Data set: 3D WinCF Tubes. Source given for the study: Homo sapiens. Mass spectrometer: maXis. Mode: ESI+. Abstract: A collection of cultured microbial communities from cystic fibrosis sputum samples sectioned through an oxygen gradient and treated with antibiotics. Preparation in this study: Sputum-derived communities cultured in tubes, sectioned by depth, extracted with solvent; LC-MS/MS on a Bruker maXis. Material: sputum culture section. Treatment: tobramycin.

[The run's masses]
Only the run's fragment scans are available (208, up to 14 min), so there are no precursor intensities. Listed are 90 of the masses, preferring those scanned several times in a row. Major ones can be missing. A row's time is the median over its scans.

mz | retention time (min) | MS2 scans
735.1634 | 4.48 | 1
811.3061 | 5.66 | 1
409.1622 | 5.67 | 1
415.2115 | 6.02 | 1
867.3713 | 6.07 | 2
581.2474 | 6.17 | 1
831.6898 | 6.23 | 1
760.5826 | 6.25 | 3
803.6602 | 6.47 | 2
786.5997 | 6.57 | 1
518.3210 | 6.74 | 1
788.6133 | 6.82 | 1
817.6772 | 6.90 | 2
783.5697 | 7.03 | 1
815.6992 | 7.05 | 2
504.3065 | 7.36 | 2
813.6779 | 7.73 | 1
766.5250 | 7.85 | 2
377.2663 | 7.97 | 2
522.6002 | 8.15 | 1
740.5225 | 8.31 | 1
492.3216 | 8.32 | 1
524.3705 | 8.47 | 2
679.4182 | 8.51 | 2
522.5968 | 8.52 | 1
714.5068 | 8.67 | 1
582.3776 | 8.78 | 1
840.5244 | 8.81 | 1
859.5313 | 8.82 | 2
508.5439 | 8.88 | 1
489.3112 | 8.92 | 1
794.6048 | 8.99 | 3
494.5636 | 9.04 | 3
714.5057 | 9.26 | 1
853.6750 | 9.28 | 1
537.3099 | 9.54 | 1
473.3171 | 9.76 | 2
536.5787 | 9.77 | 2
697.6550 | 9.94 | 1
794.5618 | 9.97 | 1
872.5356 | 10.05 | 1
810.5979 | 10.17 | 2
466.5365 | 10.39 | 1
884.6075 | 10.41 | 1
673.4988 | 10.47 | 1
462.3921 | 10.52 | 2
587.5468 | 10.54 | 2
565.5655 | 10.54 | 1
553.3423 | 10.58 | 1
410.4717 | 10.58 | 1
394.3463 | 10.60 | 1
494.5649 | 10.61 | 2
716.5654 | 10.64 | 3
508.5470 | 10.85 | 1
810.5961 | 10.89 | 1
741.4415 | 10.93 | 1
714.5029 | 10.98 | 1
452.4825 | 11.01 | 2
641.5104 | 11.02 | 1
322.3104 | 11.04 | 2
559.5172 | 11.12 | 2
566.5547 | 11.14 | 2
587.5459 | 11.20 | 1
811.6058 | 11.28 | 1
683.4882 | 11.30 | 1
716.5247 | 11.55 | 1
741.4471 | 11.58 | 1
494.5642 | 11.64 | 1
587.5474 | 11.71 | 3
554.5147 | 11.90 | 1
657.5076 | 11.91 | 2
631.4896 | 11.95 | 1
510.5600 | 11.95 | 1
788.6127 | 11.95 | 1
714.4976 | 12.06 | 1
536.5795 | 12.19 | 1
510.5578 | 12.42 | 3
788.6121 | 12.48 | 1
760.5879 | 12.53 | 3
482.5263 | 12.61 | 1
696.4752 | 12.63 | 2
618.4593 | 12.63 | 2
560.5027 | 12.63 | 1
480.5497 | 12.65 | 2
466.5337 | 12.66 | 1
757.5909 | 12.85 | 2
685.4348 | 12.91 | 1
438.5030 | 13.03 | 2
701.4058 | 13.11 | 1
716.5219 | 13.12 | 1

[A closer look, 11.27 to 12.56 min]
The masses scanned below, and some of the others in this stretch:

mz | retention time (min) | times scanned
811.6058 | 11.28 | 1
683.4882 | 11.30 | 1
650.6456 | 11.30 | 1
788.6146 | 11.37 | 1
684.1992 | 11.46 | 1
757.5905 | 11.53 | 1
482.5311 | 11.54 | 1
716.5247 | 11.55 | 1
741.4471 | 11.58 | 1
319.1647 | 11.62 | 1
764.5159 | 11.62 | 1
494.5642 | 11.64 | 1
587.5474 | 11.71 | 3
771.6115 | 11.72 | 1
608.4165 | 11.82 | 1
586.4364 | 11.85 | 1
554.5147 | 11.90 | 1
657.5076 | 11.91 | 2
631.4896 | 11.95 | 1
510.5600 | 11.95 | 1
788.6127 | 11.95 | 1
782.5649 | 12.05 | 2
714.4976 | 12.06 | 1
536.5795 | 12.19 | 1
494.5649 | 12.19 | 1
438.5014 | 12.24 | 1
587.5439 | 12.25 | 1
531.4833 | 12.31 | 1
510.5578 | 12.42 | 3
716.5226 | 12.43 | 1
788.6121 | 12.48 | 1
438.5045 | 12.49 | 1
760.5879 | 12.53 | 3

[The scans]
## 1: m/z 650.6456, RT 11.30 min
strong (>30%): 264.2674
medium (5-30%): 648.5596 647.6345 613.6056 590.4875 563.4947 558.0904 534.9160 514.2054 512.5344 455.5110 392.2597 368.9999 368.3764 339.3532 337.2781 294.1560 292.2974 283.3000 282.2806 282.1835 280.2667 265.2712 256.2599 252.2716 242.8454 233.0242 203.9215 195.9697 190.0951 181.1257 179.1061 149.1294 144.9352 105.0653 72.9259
Fragments are those of a ceramide. Mass fits Cer 18:1;O2/24:0, C42H83NO3, as [M+H]+.
Peak assignments: m/z 512.5344 C33H70NO2+; m/z 292.2974 C20H38N+; m/z 283.3000 C19H39O+; m/z 282.2806 C18H36NO+; m/z 264.2674 C18H34N+; m/z 179.1061 C11H15O2+

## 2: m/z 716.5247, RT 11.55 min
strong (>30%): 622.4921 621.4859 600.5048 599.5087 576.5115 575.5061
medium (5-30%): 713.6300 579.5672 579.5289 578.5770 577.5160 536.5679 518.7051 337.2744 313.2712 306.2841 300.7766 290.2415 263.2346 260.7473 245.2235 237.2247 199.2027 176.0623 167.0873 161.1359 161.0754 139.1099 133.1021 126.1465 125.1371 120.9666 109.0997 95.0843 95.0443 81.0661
Fragments are those of a phosphatidylethanolamine. Mass fits PE 34:2, C39H74NO8P, as [M+H]+.
Peak assignments: m/z 622.4921 C37H69NO4P+ (C2H6O4 lost); m/z 621.4859 C34H70O7P+ (C5H5NO lost); m/z 600.5048 C35H71NO4P+; m/z 579.5672 C38H75O3+; m/z 577.5160 C37H69O4+; m/z 575.5061 C37H67O4+; m/z 337.2744 C21H37O3+; m/z 313.2712 C19H37O3+; m/z 263.2346 C18H31O+; m/z 245.2235 C18H29+; m/z 139.1099 C9H15O+; m/z 133.1021 C10H13+; m/z 109.0997 C8H13+; m/z 95.0843 C7H11+

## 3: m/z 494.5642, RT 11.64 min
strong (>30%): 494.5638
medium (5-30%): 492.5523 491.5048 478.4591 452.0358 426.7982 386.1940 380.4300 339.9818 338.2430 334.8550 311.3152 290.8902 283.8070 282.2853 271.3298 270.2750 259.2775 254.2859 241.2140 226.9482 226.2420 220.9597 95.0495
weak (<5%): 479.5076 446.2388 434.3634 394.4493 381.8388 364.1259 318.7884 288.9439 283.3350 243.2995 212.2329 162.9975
Ion formula probably C34H72N+.

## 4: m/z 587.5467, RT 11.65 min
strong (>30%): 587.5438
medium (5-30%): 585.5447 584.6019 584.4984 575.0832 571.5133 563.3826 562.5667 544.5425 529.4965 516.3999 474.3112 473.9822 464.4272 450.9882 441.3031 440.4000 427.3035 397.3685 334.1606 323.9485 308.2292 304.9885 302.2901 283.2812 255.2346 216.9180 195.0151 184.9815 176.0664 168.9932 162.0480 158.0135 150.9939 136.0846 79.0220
Ion formula probably C36H72N2NaO2+. This ion alone may not settle the call.

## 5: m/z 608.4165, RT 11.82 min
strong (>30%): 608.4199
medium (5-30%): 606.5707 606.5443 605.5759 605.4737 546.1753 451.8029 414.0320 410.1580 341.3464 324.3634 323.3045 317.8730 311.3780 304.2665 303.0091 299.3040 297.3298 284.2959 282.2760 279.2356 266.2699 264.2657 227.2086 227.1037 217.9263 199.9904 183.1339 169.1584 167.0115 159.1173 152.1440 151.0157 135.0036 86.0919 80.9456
Ion formula probably C38H55N3NaO2+. This ion alone may not settle the call.

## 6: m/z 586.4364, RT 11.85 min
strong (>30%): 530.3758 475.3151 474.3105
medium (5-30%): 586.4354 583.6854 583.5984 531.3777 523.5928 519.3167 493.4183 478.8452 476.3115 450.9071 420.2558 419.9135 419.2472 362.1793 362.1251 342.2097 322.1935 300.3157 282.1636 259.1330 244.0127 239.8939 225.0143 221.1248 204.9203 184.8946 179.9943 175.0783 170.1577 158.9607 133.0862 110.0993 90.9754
Ion formula probably C38H56N3O2+. Some main peaks are unassigned, so the spectrum may be mixed.

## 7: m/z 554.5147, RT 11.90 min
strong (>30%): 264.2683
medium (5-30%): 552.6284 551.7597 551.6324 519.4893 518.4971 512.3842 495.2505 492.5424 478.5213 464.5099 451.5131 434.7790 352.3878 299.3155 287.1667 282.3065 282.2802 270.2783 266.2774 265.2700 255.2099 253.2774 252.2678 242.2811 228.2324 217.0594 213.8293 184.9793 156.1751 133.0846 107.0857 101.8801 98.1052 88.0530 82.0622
Probably Cer 34:1;O3, C34H67NO4, as [M+H]+. Confidence 0.75.
Peak assignments: m/z 282.2802 C18H36NO+; m/z 270.2783 C17H36NO+; m/z 264.2683 C18H34N+; m/z 255.2099 C19H27+; m/z 252.2678 C17H34N+; m/z 228.2324 C14H30NO+; m/z 156.1751 C10H22N+; m/z 107.0857 C8H11+

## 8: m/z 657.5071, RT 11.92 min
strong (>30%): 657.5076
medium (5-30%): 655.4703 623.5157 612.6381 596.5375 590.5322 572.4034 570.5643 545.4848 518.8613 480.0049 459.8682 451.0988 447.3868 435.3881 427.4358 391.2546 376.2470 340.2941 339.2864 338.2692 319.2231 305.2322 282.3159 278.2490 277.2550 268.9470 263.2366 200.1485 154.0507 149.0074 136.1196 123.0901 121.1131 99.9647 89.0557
Ion formula probably C39H70NaO6+. This ion alone may not settle the call.

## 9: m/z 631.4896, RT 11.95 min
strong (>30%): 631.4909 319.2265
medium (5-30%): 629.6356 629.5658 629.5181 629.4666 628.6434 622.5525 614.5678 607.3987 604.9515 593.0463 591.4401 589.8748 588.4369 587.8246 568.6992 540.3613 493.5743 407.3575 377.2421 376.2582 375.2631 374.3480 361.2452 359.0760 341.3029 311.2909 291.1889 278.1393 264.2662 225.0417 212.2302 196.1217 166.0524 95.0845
Ion formula probably C37H68NaO6+. This ion alone may not settle the call.

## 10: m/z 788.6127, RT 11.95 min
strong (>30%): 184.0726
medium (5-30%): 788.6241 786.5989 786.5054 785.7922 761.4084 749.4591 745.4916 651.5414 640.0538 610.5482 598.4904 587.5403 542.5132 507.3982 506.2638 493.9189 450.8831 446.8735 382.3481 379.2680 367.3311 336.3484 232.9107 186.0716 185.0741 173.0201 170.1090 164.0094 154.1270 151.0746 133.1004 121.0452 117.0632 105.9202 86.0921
Fragments are those of a phosphatidylcholine. Mass fits PC 36:1, C44H86NO8P, as [M+H]+. Sum composition; the individual chains are not resolved.
Peak assignments: m/z 598.4904 C35H69NO4P+; m/z 587.5403 C39H71O3+; m/z 542.5132 C33H68NO4+; m/z 507.3982 C31H55O5+; m/z 382.3481 C27H44N+; m/z 173.0201 C3H10O6P+; m/z 164.0094 C4H7NO4P+; m/z 151.0746 C9H11O2+; m/z 133.1004 C10H13+

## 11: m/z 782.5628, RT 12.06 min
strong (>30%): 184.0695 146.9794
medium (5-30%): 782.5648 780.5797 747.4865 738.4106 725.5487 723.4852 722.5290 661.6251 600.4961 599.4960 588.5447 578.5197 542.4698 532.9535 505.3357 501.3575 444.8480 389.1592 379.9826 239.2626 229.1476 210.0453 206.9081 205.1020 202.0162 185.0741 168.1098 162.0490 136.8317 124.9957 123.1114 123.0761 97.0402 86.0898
Ion formula probably C44H81NO8P+.

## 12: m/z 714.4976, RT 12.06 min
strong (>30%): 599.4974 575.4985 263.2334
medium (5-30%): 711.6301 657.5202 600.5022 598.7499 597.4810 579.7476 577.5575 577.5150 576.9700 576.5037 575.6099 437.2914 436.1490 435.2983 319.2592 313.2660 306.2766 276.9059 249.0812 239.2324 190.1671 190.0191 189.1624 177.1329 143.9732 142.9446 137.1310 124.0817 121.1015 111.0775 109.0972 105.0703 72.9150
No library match. Candidate ion formulas, none certain: C37H74NNaO8P+ 0.16. Small ions: 121.1015 C9H13+, 105.0703 C8H9+.

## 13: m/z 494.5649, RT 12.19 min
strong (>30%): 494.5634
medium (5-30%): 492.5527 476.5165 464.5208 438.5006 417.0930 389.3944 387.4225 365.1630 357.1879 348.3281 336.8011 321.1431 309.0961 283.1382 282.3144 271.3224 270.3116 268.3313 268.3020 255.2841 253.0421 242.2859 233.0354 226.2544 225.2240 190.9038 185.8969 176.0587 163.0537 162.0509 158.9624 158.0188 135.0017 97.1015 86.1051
Ion formula probably C34H72N+. Some main peaks are unassigned, so the spectrum may be mixed.

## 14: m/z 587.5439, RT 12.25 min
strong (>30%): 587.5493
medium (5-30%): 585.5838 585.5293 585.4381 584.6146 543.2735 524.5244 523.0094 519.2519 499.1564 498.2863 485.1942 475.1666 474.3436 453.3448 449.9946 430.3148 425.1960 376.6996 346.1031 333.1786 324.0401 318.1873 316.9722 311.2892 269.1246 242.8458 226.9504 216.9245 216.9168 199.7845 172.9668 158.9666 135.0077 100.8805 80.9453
Ion formula probably C36H72N2NaO2+. This ion alone may not settle the call. Some main peaks are unassigned, so the spectrum may be mixed.

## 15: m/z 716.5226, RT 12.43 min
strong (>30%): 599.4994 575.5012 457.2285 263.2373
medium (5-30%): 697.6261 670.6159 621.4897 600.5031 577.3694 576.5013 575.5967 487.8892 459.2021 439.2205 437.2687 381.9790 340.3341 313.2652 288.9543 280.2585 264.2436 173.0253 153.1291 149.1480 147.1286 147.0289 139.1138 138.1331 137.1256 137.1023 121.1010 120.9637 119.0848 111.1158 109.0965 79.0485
phosphatidylethanolamine; PE 34:2; C39H74NO8P; [M+H]+.
Peak assignments: m/z 575.5012 C37H67O4+; m/z 263.2373 C18H31O+; m/z 147.0289 C5H7O5+; m/z 121.1010 C9H13+; m/z 119.0848 C9H11+; m/z 111.1158 C8H15+

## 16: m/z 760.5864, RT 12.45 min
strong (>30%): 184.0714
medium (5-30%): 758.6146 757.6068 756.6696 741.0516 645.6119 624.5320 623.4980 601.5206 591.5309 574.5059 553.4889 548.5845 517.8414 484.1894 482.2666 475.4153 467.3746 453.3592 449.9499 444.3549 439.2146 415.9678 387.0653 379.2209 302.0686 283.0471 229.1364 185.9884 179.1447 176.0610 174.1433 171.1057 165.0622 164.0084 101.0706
PC 34:1, C42H82NO8P, [M+H]+; phosphatidylcholine by its class-specific fragments.
Peak assignments: m/z 601.5206 C39H69O4+; m/z 591.5309 C38H71O4+; m/z 475.4153 C31H55O3+; m/z 467.3746 C28H51O5+; m/z 453.3592 C27H49O5+; m/z 444.3549 C25H51NO3P+; m/z 379.2209 C18H36O6P+

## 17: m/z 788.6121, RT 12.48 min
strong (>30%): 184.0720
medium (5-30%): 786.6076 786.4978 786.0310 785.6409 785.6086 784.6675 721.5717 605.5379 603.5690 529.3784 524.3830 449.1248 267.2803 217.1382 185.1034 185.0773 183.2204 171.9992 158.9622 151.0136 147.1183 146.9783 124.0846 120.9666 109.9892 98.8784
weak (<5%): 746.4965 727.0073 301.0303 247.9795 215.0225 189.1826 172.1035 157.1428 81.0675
Probably PC 36:1, C44H86NO8P, as [M+H]+. Confidence 0.75.
Peak assignments: m/z 721.5717 C40H82O8P+ (C4H5N lost); m/z 603.5690 C40H75O3+; m/z 189.1826 C11H25O2+; m/z 171.9992 C2H7NO6P+; m/z 151.0136 C4H8O4P+

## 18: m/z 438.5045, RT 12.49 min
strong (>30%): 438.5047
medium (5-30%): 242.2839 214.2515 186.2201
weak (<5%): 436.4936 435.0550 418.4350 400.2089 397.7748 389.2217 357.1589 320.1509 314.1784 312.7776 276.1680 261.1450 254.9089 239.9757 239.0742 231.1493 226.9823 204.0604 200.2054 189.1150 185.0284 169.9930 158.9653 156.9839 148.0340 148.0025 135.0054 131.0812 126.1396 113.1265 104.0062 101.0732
Ion formula probably C30H64N+. This scan alone may not settle the call.

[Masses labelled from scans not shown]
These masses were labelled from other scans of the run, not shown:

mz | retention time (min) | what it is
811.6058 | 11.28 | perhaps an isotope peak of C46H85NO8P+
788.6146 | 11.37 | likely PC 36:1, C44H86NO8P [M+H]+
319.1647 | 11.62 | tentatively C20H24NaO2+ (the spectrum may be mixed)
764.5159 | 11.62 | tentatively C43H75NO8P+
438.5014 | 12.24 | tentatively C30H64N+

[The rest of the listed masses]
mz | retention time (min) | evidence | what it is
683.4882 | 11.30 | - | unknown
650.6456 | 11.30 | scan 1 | Cer 18:1;O2/24:0, C42H83NO3 [M+H]+
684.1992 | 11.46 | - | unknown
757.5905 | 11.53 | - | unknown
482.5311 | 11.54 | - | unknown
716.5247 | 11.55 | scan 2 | PE 34:2, C39H74NO8P [M+H]+
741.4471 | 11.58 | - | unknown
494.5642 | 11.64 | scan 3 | tentatively C34H72N+
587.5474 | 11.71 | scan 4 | tentatively C36H72N2NaO2+
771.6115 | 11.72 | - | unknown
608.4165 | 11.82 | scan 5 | tentatively C38H55N3NaO2+
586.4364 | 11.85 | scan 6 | tentatively C38H56N3O2+ (the spectrum may be mixed)
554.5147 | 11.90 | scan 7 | likely Cer 34:1;O3, C34H67NO4 [M+H]+
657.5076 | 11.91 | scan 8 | tentatively C39H70NaO6+
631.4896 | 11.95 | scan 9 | tentatively C37H68NaO6+
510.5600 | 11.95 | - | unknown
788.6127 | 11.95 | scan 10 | PC 36:1, C44H86NO8P [M+H]+
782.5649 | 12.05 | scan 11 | tentatively C44H81NO8P+
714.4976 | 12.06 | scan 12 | unknown
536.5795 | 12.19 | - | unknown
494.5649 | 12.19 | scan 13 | tentatively C34H72N+ (the spectrum may be mixed)
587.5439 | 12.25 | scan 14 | tentatively C36H72N2NaO2+ (the spectrum may be mixed)
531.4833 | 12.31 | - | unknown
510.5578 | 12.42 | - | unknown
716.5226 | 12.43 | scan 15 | PE 34:2, C39H74NO8P [M+H]+
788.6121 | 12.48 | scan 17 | likely PC 36:1, C44H86NO8P [M+H]+
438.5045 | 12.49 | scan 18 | tentatively C30H64N+
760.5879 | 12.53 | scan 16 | PC 34:1, C42H82NO8P [M+H]+